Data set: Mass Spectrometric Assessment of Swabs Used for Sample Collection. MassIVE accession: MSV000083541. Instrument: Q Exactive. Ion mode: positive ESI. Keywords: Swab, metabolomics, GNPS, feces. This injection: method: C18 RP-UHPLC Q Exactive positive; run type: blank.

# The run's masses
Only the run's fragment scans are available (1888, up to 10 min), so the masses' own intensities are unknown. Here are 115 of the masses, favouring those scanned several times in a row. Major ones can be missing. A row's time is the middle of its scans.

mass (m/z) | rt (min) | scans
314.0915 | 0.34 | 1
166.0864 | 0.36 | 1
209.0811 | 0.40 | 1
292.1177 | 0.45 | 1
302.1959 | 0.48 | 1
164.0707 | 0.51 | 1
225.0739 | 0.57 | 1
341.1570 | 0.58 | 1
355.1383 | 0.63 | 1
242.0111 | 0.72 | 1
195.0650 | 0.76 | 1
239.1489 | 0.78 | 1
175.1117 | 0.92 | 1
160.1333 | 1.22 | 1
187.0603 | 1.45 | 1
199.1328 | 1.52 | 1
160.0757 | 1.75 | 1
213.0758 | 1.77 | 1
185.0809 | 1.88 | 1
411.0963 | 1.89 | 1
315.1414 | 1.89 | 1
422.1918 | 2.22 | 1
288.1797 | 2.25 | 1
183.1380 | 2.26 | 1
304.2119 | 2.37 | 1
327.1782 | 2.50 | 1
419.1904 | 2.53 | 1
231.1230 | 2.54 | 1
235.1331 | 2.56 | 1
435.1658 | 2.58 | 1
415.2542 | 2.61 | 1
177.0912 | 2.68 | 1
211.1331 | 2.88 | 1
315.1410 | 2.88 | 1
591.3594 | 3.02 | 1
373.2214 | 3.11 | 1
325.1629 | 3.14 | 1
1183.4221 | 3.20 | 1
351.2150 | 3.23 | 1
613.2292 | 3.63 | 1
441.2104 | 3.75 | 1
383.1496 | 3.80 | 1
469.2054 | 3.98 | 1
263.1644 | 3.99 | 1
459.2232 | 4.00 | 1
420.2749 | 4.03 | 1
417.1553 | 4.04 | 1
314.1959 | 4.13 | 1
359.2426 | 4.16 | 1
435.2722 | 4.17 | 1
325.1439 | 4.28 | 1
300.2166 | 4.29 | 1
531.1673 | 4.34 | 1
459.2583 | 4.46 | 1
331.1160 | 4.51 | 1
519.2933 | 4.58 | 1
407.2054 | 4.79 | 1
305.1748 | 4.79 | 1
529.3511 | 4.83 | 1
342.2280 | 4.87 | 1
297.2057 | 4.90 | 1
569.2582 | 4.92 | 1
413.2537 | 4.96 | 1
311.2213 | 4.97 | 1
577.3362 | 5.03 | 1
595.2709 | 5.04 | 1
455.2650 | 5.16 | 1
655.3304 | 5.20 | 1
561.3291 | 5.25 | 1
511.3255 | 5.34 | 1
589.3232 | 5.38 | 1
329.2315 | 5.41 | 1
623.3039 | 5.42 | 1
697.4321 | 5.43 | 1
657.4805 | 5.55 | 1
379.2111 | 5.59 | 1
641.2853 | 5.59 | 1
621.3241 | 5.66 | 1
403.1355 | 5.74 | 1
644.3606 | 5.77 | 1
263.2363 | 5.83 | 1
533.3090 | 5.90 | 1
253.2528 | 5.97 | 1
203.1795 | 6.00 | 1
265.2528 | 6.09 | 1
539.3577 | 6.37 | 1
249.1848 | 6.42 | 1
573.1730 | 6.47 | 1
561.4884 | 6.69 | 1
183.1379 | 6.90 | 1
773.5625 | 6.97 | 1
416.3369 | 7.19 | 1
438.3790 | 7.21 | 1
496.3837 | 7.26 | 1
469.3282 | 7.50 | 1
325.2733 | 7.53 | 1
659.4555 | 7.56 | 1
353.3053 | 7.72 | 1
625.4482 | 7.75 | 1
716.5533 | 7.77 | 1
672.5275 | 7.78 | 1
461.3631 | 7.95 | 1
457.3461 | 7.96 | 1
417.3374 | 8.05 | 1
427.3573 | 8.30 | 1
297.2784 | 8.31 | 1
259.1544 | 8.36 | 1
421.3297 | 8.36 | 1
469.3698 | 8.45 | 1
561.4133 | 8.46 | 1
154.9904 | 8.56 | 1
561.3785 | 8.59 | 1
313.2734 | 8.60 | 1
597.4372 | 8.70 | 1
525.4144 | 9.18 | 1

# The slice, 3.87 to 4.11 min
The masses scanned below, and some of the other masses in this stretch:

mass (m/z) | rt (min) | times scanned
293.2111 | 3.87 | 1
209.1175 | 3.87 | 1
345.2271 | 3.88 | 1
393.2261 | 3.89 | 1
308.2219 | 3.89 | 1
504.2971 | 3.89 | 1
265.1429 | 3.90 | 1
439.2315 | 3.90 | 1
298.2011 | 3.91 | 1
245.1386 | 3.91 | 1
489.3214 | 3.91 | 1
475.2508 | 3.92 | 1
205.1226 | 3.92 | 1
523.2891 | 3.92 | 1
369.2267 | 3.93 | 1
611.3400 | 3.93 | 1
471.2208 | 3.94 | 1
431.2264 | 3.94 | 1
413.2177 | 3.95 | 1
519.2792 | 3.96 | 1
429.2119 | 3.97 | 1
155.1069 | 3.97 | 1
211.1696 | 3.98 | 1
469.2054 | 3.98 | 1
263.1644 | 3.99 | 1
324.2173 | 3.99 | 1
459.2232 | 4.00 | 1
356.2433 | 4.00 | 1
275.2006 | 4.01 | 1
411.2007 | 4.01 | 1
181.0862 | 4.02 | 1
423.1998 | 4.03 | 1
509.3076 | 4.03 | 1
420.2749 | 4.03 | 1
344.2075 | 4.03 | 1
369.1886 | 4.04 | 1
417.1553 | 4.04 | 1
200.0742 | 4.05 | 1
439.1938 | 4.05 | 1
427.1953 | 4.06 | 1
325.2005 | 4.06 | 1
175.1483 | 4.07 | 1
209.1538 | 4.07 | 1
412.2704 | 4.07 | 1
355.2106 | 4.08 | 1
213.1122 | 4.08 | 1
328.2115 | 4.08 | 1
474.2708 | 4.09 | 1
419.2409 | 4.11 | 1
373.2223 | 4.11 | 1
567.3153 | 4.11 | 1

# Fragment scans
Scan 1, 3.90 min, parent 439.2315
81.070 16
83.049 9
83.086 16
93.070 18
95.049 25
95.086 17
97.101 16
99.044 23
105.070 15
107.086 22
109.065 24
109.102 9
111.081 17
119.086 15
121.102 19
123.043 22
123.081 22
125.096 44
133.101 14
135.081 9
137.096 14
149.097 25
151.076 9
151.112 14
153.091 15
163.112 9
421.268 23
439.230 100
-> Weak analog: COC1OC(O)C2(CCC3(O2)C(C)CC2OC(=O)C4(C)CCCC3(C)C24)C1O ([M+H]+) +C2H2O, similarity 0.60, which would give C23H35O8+. Ranked ion formulas (unconfirmed): C23H35O8+, score 0.29. Low-mass fragments fit 163.112 C11H15O+, 151.112 C10H15O+, 149.097 C10H13O+, 119.086 C9H11+, 111.081 C7H11O+, 109.102 C8H13+, 109.065 C7H9O+, 107.086 C8H11+, 105.070 C8H9+, 99.044 C5H7O2+, 97.101 C7H13+, 95.086 C7H11+, 95.049 C6H7O+, 93.070 C7H9+, 83.086 C6H11+, 83.049 C5H7O+, 81.070 C6H9+.

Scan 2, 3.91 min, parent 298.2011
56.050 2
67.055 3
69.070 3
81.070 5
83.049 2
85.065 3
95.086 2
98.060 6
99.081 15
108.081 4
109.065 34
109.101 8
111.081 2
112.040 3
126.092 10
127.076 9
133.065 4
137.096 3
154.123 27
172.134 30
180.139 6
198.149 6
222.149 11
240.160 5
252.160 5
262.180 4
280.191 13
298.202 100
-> Composition C16H28NO4+; not identified further. Estimated probability 1.00.
Peak formulas, by exact mass:
56.050 C3H6N+
67.055 C5H7+
69.070 C5H9+
81.070 C6H9+
83.049 C5H7O+
85.065 C5H9O+
95.086 C7H11+
98.060 C5H8NO+
99.081 C6H11O+ (C10H17NO3 lost)
108.081 C7H10N+ (C9H18O4 lost)
109.065 C7H9O+ (C9H19NO3 lost)
109.101 C8H13+ (C8H15NO4 lost)
111.081 C7H11O+ (C9H17NO3 lost)
112.040 C5H6NO2+ (C11H22O2 lost)
126.092 C7H12NO+ (C9H16O3 lost)
127.076 C7H11O2+ (C9H17NO2 lost)
133.065 C9H9O+
137.096 C9H13O+ (C7H15NO3 lost)
154.123 C9H16NO+ (C7H12O3 lost)
172.134 C9H18NO2+ (C7H10O2 lost)
180.139 C11H18NO+ (C5H10O3 lost)
198.149 C11H20NO2+ (C5H8O2 lost)
222.149 C13H20NO2+ (C3H8O2 lost)
240.160 C13H22NO3+ (C3H6O lost)
252.160 C14H22NO3+ (C2H6O lost)
262.180 C16H24NO2+ (2 H2O lost)
280.191 C16H26NO3+ (H2O lost)
298.202 C16H28NO4+ precursor

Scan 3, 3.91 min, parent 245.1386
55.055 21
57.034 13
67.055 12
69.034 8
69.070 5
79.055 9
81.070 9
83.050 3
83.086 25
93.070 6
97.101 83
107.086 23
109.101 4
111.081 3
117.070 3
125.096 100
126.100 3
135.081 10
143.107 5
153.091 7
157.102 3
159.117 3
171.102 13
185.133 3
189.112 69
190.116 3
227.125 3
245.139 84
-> Composition C12H21O5+; not identified further. May be an in-source fragment. Estimated probability 1.00.
Peak formulas, by exact mass:
55.055 C4H7+ (C8H14O5 lost)
57.034 C3H5O+ (C9H16O4 lost)
67.055 C5H7+ (C7H14O5 lost)
69.034 C4H5O+ (C8H16O4 lost)
69.070 C5H9+ (C7H12O5 lost)
79.055 C6H7+ (C6H14O5 lost)
81.070 C6H9+ (C6H12O5 lost)
83.086 C6H11+ (C6H10O5 lost)
93.070 C7H9+ (C5H12O5 lost)
97.101 C7H13+ (C5H8O5 lost)
107.086 C8H11+ (C4H10O5 lost)
109.101 C8H13+ (C4H8O5 lost)
143.107 C8H15O2+ (C4H6O3 lost)
153.091 C9H13O2+ (C3H8O3 lost)
171.102 C9H15O3+ (C3H6O2 lost)
189.112 C9H17O4+ (C3H4O lost)
245.139 C12H21O5+ precursor

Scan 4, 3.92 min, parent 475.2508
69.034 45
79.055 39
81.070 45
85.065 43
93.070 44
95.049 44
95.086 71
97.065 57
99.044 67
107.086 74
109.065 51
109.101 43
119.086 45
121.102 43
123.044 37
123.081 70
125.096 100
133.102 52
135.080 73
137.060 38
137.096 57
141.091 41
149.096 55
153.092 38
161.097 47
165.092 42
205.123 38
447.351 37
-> Ranked ion formulas (unconfirmed): C27H39O5S+, score 0.74. Assuming C27H39O5S+: fragment formulas: 205.123 C13H17O2+, 165.092 C10H13O2+, 161.097 C11H13O+, 153.092 C9H13O2+, 149.096 C10H13O+, 141.091 C8H13O2+, 137.096 C9H13O+, 137.060 C8H9O2+, 123.044 C7H7O2+, 119.086 C9H11+, 109.101 C8H13+, 109.065 C7H9O+, 107.086 C8H11+, 99.044 C5H7O2+, 97.065 C6H9O+, 95.086 C7H11+, 95.049 C6H7O+, 93.070 C7H9+, 85.065 C5H9O+, 81.070 C6H9+, 79.055 C6H7+, 69.034 C4H5O+.

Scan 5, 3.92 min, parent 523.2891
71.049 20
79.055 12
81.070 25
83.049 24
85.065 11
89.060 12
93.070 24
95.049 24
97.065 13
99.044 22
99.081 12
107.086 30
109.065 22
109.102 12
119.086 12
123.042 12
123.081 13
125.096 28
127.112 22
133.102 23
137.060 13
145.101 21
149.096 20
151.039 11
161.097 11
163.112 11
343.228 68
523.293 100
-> Ranked ion formulas (unconfirmed): C28H43O9+, score 0.70. Assuming C28H43O9+: assigned product ions: 343.228 C22H31O3+, 163.112 C11H15O+, 161.097 C11H13O+, 151.039 C8H7O3+, 149.096 C10H13O+, 145.101 C11H13+, 137.060 C8H9O2+, 127.112 C8H15O+, 119.086 C9H11+, 109.102 C8H13+, 109.065 C7H9O+, 107.086 C8H11+, 99.081 C6H11O+, 99.044 C5H7O2+, 97.065 C6H9O+, 95.049 C6H7O+, 93.070 C7H9+, 89.060 C4H9O2+, 85.065 C5H9O+, 83.049 C5H7O+, 81.070 C6H9+, 79.055 C6H7+, 71.049 C4H7O+. Mass differences fit C6H12O6 to 343.228.

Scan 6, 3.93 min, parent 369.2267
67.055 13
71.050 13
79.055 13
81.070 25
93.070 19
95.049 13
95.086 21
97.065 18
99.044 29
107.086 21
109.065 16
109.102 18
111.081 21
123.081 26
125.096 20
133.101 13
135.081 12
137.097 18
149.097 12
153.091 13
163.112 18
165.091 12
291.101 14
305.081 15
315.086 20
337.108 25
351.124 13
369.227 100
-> Ion formula probably C20H33O6+. Estimated probability 0.63.
Peak formulas, by exact mass:
67.055 C5H7+
71.050 C4H7O+
79.055 C6H7+
81.070 C6H9+
93.070 C7H9+
95.049 C6H7O+
95.086 C7H11+
97.065 C6H9O+
99.044 C5H7O2+
107.086 C8H11+
109.065 C7H9O+
109.102 C8H13+
111.081 C7H11O+
137.097 C9H13O+
149.097 C10H13O+
153.091 C9H13O2+
163.112 C11H15O+
165.091 C10H13O2+
369.227 C20H33O6+ precursor

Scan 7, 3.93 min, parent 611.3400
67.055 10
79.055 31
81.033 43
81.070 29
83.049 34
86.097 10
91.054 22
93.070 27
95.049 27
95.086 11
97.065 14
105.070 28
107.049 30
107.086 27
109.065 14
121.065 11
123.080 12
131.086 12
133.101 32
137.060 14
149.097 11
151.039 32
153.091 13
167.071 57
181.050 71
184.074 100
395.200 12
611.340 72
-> Ranked ion formulas (unconfirmed): C32H51O11+, score 0.13. Low-mass fragments fit 149.097 C10H13O+, 131.086 C10H11+, 109.065 C7H9O+, 107.086 C8H11+, 107.049 C7H7O+, 105.070 C8H9+, 97.065 C6H9O+, 95.086 C7H11+, 95.049 C6H7O+, 93.070 C7H9+, 91.054 C7H7+, 86.097 C5H12N+, 83.049 C5H7O+, 81.070 C6H9+, 79.055 C6H7+, 67.055 C5H7+.

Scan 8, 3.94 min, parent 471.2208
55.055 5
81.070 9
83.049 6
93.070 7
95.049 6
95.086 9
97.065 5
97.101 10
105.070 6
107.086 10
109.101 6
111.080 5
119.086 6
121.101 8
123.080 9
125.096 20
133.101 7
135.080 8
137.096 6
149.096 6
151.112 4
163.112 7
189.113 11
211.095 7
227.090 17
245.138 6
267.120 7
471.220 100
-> Ion formula probably C21H36NaO10+. Another ion of the same compound would help confirm this. Estimated probability 0.71.
Peak formulas, by exact mass:
55.055 C4H7+
81.070 C6H9+
83.049 C5H7O+
93.070 C7H9+
95.049 C6H7O+
95.086 C7H11+
97.065 C6H9O+
97.101 C7H13+
105.070 C8H9+
107.086 C8H11+
109.101 C8H13+
111.080 C7H11O+
119.086 C9H11+
137.096 C9H13O+
149.096 C10H13O+
151.112 C10H15O+
163.112 C11H15O+
189.113 C9H17O4+
211.095 C9H16NaO4+
227.090 C9H16NaO5+
245.138 C12H21O5+
267.120 C12H20NaO5+
471.220 C21H36NaO10+ precursor

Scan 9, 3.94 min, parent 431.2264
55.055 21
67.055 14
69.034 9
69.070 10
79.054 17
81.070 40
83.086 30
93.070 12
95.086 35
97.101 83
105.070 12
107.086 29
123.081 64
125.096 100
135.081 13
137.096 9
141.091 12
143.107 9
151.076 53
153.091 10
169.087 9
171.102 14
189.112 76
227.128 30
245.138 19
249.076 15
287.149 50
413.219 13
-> Ion formula probably C21H35O9+.
Peak formulas, by exact mass:
55.055 C4H7+
67.055 C5H7+
69.034 C4H5O+
69.070 C5H9+
79.054 C6H7+
81.070 C6H9+
83.086 C6H11+
93.070 C7H9+
95.086 C7H11+
97.101 C7H13+
105.070 C8H9+
107.086 C8H11+
137.096 C9H13O+
141.091 C8H13O2+
143.107 C8H15O2+
151.076 C9H11O2+
153.091 C9H13O2+
169.087 C9H13O3+
171.102 C9H15O3+
189.112 C9H17O4+
227.128 C12H19O4+
245.138 C12H21O5+ (C9H14O4 lost)
287.149 C14H23O6+ (C7H12O3 lost)
413.219 C21H33O8+ (H2O lost)

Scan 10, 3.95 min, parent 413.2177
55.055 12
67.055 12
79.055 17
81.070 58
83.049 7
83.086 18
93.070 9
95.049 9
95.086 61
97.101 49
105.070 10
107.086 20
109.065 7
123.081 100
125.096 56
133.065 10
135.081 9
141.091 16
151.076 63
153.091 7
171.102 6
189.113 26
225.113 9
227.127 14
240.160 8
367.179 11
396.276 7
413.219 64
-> Ion formula probably C21H33O8+. Another ion of the same compound would help confirm this. Estimated probability 0.85.
Peak formulas, by exact mass:
55.055 C4H7+
67.055 C5H7+
79.055 C6H7+
81.070 C6H9+
83.049 C5H7O+
83.086 C6H11+
93.070 C7H9+
95.049 C6H7O+
95.086 C7H11+
97.101 C7H13+
105.070 C8H9+
107.086 C8H11+
109.065 C7H9O+
133.065 C9H9O+
141.091 C8H13O2+
151.076 C9H11O2+
153.091 C9H13O2+
171.102 C9H15O3+
189.113 C9H17O4+
225.113 C12H17O4+ (C9H16O4 lost)
227.127 C12H19O4+ (C9H14O4 lost)
413.219 C21H33O8+ precursor

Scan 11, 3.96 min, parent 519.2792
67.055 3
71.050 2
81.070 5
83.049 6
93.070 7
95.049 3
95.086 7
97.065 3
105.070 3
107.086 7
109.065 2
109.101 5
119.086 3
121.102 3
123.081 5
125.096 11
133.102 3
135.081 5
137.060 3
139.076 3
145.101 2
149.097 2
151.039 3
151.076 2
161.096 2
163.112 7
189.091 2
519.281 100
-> Ion formula probably C23H44NaO11+. Another ion of the same compound would help confirm this. Estimated probability 0.69.
Peak formulas, by exact mass:
67.055 C5H7+
71.050 C4H7O+
81.070 C6H9+
83.049 C5H7O+
93.070 C7H9+
95.049 C6H7O+
95.086 C7H11+
97.065 C6H9O+
105.070 C8H9+
107.086 C8H11+
109.065 C7H9O+
109.101 C8H13+
119.086 C9H11+
137.060 C8H9O2+
139.076 C8H11O2+
145.101 C11H13+
149.097 C10H13O+
151.039 C8H7O3+
151.076 C9H11O2+
161.096 C11H13O+
163.112 C11H15O+
189.091 C12H13O2+
519.281 C23H44NaO11+ precursor

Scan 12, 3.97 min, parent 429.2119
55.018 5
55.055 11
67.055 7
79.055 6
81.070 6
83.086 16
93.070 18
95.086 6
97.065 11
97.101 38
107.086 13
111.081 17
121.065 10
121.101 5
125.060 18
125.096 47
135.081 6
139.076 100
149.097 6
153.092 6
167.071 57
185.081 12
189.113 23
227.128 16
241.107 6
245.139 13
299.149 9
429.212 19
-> Composition C21H33O9+; not identified further. Estimated probability 0.95.
Peak formulas, by exact mass:
55.018 C3H3O+
55.055 C4H7+
67.055 C5H7+
79.055 C6H7+
81.070 C6H9+
83.086 C6H11+
93.070 C7H9+
95.086 C7H11+
97.065 C6H9O+
97.101 C7H13+
107.086 C8H11+
111.081 C7H11O+
121.065 C8H9O+
125.060 C7H9O2+
139.076 C8H11O2+
149.097 C10H13O+
153.092 C9H13O2+
167.071 C9H11O3+
185.081 C9H13O4+
189.113 C9H17O4+
227.128 C12H19O4+
241.107 C12H17O5+ (C9H16O4 lost)
245.139 C12H21O5+ (C9H12O4 lost)
299.149 C15H23O6+ (C6H10O3 lost)
429.212 C21H33O9+ precursor

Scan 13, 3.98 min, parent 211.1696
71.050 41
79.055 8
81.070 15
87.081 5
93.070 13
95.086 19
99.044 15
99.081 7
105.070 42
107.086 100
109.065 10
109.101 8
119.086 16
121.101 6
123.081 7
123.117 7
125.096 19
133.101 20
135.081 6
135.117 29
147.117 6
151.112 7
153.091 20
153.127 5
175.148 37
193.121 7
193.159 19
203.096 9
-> Ion C13H23O2+, likely [M+H]+ of C13H22O2; structure open. Estimated probability 0.91.
Peak formulas, by exact mass:
71.050 C4H7O+ (C9H16O lost)
79.055 C6H7+ (C7H16O2 lost)
81.070 C6H9+ (C7H14O2 lost)
87.081 C5H11O+ (C8H12O lost)
93.070 C7H9+ (C6H14O2 lost)
95.086 C7H11+ (C6H12O2 lost)
99.044 C5H7O2+ (C8H16 lost)
99.081 C6H11O+ (C7H12O lost)
105.070 C8H9+
107.086 C8H11+ (C5H12O2 lost)
109.065 C7H9O+ (C6H14O lost)
109.101 C8H13+ (C5H10O2 lost)
123.117 C9H15+ (C4H8O2 lost)
135.117 C10H15+ (C3H8O2 lost)
147.117 C11H15+
151.112 C10H15O+ (C3H8O lost)
153.091 C9H13O2+ (C4H10 lost)
153.127 C10H17O+ (C3H6O lost)
175.148 C13H19+ (2 H2O lost)
193.159 C13H21O+ (H2O lost)
Structure candidates for C13H22O2 [M+H]+, most likely first:
CC(=O)CCC=C(C)CCC(=O)C(C)C (in silico), p=9%
C=C1CCC(O)C(C)(C)C1CCC(C)=O, p=7%
4-(4-hydroxy-2,6,6-trimethylcyclohexen-1-yl)butan-2-one, CC(=O)CCC1=C(C)CC(O)CC1(C)C, p=4%
none of these, p=80%

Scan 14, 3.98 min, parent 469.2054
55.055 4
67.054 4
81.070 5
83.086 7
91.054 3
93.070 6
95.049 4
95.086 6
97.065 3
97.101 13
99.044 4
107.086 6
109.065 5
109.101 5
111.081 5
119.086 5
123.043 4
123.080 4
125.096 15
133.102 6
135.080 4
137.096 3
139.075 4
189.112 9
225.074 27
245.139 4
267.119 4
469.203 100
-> Ion C21H34NaO10+, likely [M+Na]+ of C21H34O10; structure open. Estimated probability 0.77.
Peak formulas, by exact mass:
55.055 C4H7+
67.054 C5H7+
81.070 C6H9+
83.086 C6H11+
91.054 C7H7+
93.070 C7H9+
95.049 C6H7O+
95.086 C7H11+
97.065 C6H9O+
97.101 C7H13+
99.044 C5H7O2+
107.086 C8H11+
109.065 C7H9O+
109.101 C8H13+
111.081 C7H11O+
119.086 C9H11+
137.096 C9H13O+
139.075 C8H11O2+
189.112 C9H17O4+
225.074 C9H14NaO5+
245.139 C12H21O5+
469.203 C21H34NaO10+ precursor

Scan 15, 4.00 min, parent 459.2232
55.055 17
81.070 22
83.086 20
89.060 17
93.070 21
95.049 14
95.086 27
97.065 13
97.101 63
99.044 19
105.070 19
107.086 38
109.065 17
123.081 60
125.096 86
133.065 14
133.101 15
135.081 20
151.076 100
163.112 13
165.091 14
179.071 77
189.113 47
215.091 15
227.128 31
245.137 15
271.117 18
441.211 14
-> Ion C22H35O10+, likely [M+H]+ of C22H34O10; structure open. Estimated probability 0.83.
Peak formulas, by exact mass:
55.055 C4H7+
81.070 C6H9+
83.086 C6H11+
89.060 C4H9O2+
93.070 C7H9+
95.049 C6H7O+
95.086 C7H11+
97.065 C6H9O+
97.101 C7H13+
99.044 C5H7O2+
105.070 C8H9+
107.086 C8H11+
109.065 C7H9O+
133.065 C9H9O+
151.076 C9H11O2+
163.112 C11H15O+
165.091 C10H13O2+
179.071 C10H11O3+
189.113 C9H17O4+
215.091 C10H15O5+
227.128 C12H19O4+
271.117 C13H19O6+ (C9H16O4 lost)
441.211 C22H33O9+ (H2O lost)

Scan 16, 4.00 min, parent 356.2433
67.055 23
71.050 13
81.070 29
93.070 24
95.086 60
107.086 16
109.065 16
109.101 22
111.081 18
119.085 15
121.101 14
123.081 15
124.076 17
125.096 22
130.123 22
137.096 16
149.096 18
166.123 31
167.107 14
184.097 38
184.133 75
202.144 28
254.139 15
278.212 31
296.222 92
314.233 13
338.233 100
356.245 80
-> Ion formula probably C19H34NO5+. Estimated probability 0.81.
Peak formulas, by exact mass:
67.055 C5H7+
71.050 C4H7O+
81.070 C6H9+
93.070 C7H9+
95.086 C7H11+
107.086 C8H11+
109.065 C7H9O+
109.101 C8H13+
111.081 C7H11O+
119.085 C9H11+
124.076 C7H10NO+
130.123 C7H16NO+
137.096 C9H13O+
149.096 C10H13O+
166.123 C10H16NO+ (C9H18O4 lost)
167.107 C10H15O2+ (C9H19NO3 lost)
184.097 C9H14NO3+ (C10H20O2 lost)
184.133 C10H18NO2+ (C9H16O3 lost)
202.144 C10H20NO3+ (C9H14O2 lost)
254.139 C13H20NO4+ (C6H14O lost)
278.212 C17H28NO2+ (C2H6O3 lost)
296.222 C17H30NO3+ (C2H4O2 lost)
314.233 C17H32NO4+ (C2H2O lost)
338.233 C19H32NO4+ (H2O lost)
356.245 C19H34NO5+ precursor

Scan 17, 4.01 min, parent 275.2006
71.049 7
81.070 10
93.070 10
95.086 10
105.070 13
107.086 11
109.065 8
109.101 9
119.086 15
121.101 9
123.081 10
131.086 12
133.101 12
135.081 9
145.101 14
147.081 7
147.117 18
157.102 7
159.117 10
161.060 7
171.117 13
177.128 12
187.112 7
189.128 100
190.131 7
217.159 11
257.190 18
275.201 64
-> Composition C18H27O2+; not identified further. Estimated probability 1.00.
Peak formulas, by exact mass:
71.049 C4H7O+
81.070 C6H9+ (C12H18O2 lost)
93.070 C7H9+ (C11H18O2 lost)
95.086 C7H11+ (C11H16O2 lost)
105.070 C8H9+ (C10H18O2 lost)
107.086 C8H11+ (C10H16O2 lost)
109.065 C7H9O+ (C11H18O lost)
109.101 C8H13+ (C10H14O2 lost)
119.086 C9H11+ (C9H16O2 lost)
131.086 C10H11+ (C8H16O2 lost)
145.101 C11H13+ (C7H14O2 lost)
147.081 C10H11O+ (C8H16O lost)
147.117 C11H15+ (C7H12O2 lost)
157.102 C12H13+ (C6H14O2 lost)
159.117 C12H15+ (C6H12O2 lost)
161.060 C10H9O2+ (C8H18 lost)
171.117 C13H15+ (C5H12O2 lost)
177.128 C12H17O+ (C6H10O lost)
187.112 C13H15O+ (C5H12O lost)
189.128 C13H17O+ (C5H10O lost)
217.159 C15H21O+ (C3H6O lost)
257.190 C18H25O+ (H2O lost)
275.201 C18H27O2+ precursor

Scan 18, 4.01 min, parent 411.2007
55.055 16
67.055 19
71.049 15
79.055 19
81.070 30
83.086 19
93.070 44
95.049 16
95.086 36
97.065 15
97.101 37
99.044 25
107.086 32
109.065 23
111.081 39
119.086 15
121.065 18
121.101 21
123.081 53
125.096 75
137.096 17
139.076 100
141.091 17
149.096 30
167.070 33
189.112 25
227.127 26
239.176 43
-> Elutes with scan 14, and together they fit one molecule, C21H34O10, as [M+Na]+ there and [M+H-2H2O]+ here. Going by this scan only: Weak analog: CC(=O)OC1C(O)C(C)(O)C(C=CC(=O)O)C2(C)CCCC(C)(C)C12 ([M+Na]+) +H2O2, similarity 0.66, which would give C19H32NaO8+. Ranked ion formulas (unconfirmed): C21H31O8+, score 0.75. Top candidate: [M+H]+ of C21H30O8. Assuming C21H31O8+: fragments: 227.127 C12H19O4+, 189.112 C9H17O4+, 167.070 C9H11O3+, 149.096 C10H13O+, 141.091 C8H13O2+, 139.076 C8H11O2+, 137.096 C9H13O+, 121.065 C8H9O+, 119.086 C9H11+, 111.081 C7H11O+, 109.065 C7H9O+, 107.086 C8H11+, 99.044 C5H7O2+, 97.101 C7H13+, 97.065 C6H9O+, 95.086 C7H11+, 95.049 C6H7O+, 93.070 C7H9+, 83.086 C6H11+, 81.070 C6H9+, 79.055 C6H7+, 71.049 C4H7O+, 67.055 C5H7+, 55.055 C4H7+.

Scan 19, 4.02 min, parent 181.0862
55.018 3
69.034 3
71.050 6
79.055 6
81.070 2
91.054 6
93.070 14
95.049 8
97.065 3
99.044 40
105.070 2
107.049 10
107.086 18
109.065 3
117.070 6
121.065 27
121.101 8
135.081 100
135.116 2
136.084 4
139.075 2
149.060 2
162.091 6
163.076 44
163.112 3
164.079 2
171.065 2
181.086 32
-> Composition C10H13O3+; not identified further. Estimated probability 1.00.
Peak formulas, by exact mass:
71.050 C4H7O+ (C6H6O2 lost)
79.055 C6H7+ (C4H6O3 lost)
91.054 C7H7+ (C3H6O3 lost)
93.070 C7H9+ (C3H4O3 lost)
95.049 C6H7O+ (C4H6O2 lost)
99.044 C5H7O2+ (C5H6O lost)
107.049 C7H7O+ (C3H6O2 lost)
107.086 C8H11+ (C2H2O3 lost)
117.070 C9H9+ (CH2O2 + H2O lost)
121.065 C8H9O+ (C2H4O2 lost)
163.076 C10H11O2+ (H2O lost)
181.086 C10H13O3+ precursor

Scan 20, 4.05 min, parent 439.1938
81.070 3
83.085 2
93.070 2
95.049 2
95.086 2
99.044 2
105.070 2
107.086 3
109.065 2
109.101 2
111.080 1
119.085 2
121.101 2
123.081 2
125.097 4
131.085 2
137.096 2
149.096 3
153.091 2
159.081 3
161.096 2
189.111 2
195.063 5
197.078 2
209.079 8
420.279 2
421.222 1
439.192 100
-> Ion C20H32NaO9+, likely [M+Na]+ of C20H32O9; structure open. Estimated probability 0.90.
Peak formulas, by exact mass:
81.070 C6H9+
83.085 C6H11+
93.070 C7H9+
95.049 C6H7O+
95.086 C7H11+
99.044 C5H7O2+
105.070 C8H9+
107.086 C8H11+
109.065 C7H9O+
109.101 C8H13+
111.080 C7H11O+
119.085 C9H11+
131.085 C10H11+
137.096 C9H13O+
149.096 C10H13O+
153.091 C9H13O2+
159.081 C11H11O+
161.096 C11H13O+
195.063 C8H12NaO4+
197.078 C8H14NaO4+
209.079 C9H14NaO4+
439.192 C20H32NaO9+ precursor

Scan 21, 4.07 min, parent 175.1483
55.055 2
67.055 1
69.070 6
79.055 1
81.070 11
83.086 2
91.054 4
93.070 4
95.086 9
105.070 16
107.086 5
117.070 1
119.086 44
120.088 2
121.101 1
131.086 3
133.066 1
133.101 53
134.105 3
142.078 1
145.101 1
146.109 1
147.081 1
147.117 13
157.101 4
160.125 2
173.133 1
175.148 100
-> Composition C13H19+; not identified further. Estimated probability 1.00.
Peak formulas, by exact mass:
55.055 C4H7+ (C9H12 lost)
69.070 C5H9+ (C8H10 lost)
81.070 C6H9+ (C7H10 lost)
91.054 C7H7+ (C6H12 lost)
93.070 C7H9+ (C6H10 lost)
95.086 C7H11+ (C6H8 lost)
105.070 C8H9+ (C5H10 lost)
107.086 C8H11+ (C5H8 lost)
119.086 C9H11+ (C4H8 lost)
131.086 C10H11+ (C3H8 lost)
147.117 C11H15+ (C2H4 lost)
175.148 C13H19+ precursor
Structure candidates for C13H20O [M+H-H2O]+, most likely first:
2,5,5-trimethyl-1,3,6,7-tetrahydronaphthalen-2-ol, CC1(O)CC=C2C(=CCCC2(C)C)C1, p=12%
CC1=CC2=CC(O)CC(C)(C)C2CC1 (in silico), p=3%
none of these, p=85%

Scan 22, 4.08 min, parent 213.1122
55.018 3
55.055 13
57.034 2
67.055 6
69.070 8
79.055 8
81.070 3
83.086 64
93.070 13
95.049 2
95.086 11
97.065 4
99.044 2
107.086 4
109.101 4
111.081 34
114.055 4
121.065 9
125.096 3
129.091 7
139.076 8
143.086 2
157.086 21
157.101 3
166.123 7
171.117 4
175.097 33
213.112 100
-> Composition C11H17O4+; not identified further. Estimated probability 0.99.
Peak formulas, by exact mass:
55.018 C3H3O+ (C8H14O3 lost)
55.055 C4H7+ (C7H10O4 lost)
67.055 C5H7+ (C6H10O4 lost)
69.070 C5H9+ (C6H8O4 lost)
79.055 C6H7+ (C5H10O4 lost)
81.070 C6H9+ (C5H8O4 lost)
83.086 C6H11+ (C5H6O4 lost)
93.070 C7H9+ (C4H8O4 lost)
95.086 C7H11+ (C4H6O4 lost)
97.065 C6H9O+ (C5H8O3 lost)
107.086 C8H11+ (C3H6O4 lost)
109.101 C8H13+ (C3H4O4 lost)
111.081 C7H11O+ (C4H6O3 lost)
121.065 C8H9O+ (C3H8O3 lost)
129.091 C7H13O2+ (C4H4O2 lost)
139.076 C8H11O2+ (C3H6O2 lost)
157.086 C8H13O3+ (C3H4O lost)
175.097 C8H15O4+ (C3H2 lost)
213.112 C11H17O4+ precursor

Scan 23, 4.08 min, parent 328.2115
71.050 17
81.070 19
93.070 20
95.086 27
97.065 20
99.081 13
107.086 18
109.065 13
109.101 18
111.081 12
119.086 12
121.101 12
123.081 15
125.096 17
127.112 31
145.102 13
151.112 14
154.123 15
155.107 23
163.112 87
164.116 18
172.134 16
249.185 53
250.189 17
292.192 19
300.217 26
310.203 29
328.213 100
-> Ion formula probably C17H30NO5+. Estimated probability 0.77.
Peak formulas, by exact mass:
71.050 C4H7O+
81.070 C6H9+
93.070 C7H9+
95.086 C7H11+
97.065 C6H9O+
99.081 C6H11O+
107.086 C8H11+
109.065 C7H9O+
109.101 C8H13+
111.081 C7H11O+
119.086 C9H11+
127.112 C8H15O+
145.102 C11H13+
151.112 C10H15O+ (C7H15NO4 lost)
154.123 C9H16NO+ (C8H14O4 lost)
155.107 C9H15O2+ (C8H15NO3 lost)
163.112 C11H15O+ (C6H15NO4 lost)
172.134 C9H18NO2+ (C8H12O3 lost)
249.185 C16H25O2+ (CH5NO3 lost)
292.192 C17H26NO3+ (2 H2O lost)
300.217 C16H30NO4+ (CO lost)
310.203 C17H28NO4+ (H2O lost)
328.213 C17H30NO5+ precursor

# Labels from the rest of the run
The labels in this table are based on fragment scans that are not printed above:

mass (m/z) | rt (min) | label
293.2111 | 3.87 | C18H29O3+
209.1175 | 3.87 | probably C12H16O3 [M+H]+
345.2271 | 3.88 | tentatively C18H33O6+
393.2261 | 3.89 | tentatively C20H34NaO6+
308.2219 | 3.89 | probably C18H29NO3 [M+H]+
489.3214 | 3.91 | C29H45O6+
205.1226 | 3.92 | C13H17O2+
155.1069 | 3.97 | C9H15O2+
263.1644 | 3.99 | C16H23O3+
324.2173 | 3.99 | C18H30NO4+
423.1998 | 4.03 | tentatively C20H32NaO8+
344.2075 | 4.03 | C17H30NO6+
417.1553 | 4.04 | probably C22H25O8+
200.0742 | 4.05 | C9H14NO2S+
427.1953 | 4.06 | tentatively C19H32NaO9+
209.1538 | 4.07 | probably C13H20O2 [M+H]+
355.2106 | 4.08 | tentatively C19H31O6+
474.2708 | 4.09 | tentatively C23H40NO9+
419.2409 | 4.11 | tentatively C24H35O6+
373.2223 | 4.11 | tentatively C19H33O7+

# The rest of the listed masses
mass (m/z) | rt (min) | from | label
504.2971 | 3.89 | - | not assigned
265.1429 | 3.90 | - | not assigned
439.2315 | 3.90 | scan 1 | not assigned
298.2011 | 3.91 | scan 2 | C16H28NO4+
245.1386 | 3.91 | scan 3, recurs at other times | C12H21O5+ (perhaps background, or a peak's tail)
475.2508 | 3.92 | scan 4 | not assigned
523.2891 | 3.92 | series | probably an ethoxylated polymer, in a series with steps of C2H4O
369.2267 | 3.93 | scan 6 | tentatively C20H33O6+
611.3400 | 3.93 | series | probably an ethoxylated polymer, in a series with steps of C2H4O
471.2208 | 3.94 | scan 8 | tentatively C21H36NaO10+
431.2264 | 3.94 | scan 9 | tentatively C21H35O9+
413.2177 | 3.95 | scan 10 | tentatively C21H33O8+
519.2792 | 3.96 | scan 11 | tentatively C23H44NaO11+
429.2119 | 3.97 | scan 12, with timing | probably [M+H-H2O]+ of the molecule that gives 469.2054 (C21H34O10)
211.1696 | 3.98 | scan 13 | probably C13H22O2 [M+H]+
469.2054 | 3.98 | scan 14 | probably C21H34O10 [M+Na]+
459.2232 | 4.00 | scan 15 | probably C22H34O10 [M+H]+
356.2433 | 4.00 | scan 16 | tentatively C19H34NO5+
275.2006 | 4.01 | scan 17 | C18H27O2+
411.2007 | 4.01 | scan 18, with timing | probably [M+H-2H2O]+ of the molecule that gives 469.2054 (C21H34O10)
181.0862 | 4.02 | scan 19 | C10H13O3+
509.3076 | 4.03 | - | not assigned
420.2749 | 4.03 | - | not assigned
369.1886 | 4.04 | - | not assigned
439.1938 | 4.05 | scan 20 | probably C20H32O9 [M+Na]+
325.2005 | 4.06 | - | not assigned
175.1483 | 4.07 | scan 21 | C13H19+
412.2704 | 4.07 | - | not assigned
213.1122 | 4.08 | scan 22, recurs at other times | C11H17O4+ (perhaps background, or a peak's tail)
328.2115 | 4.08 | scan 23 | tentatively C17H30NO5+
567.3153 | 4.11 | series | probably an ethoxylated polymer, in a series with steps of C2H4O

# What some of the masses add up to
- At 3.98 min, 3 masses probably come from one molecule, C21H34O10: 469.2054 [M+Na]+, 429.2119 [M+H-H2O]+ and 411.2007 [M+H-2H2O]+.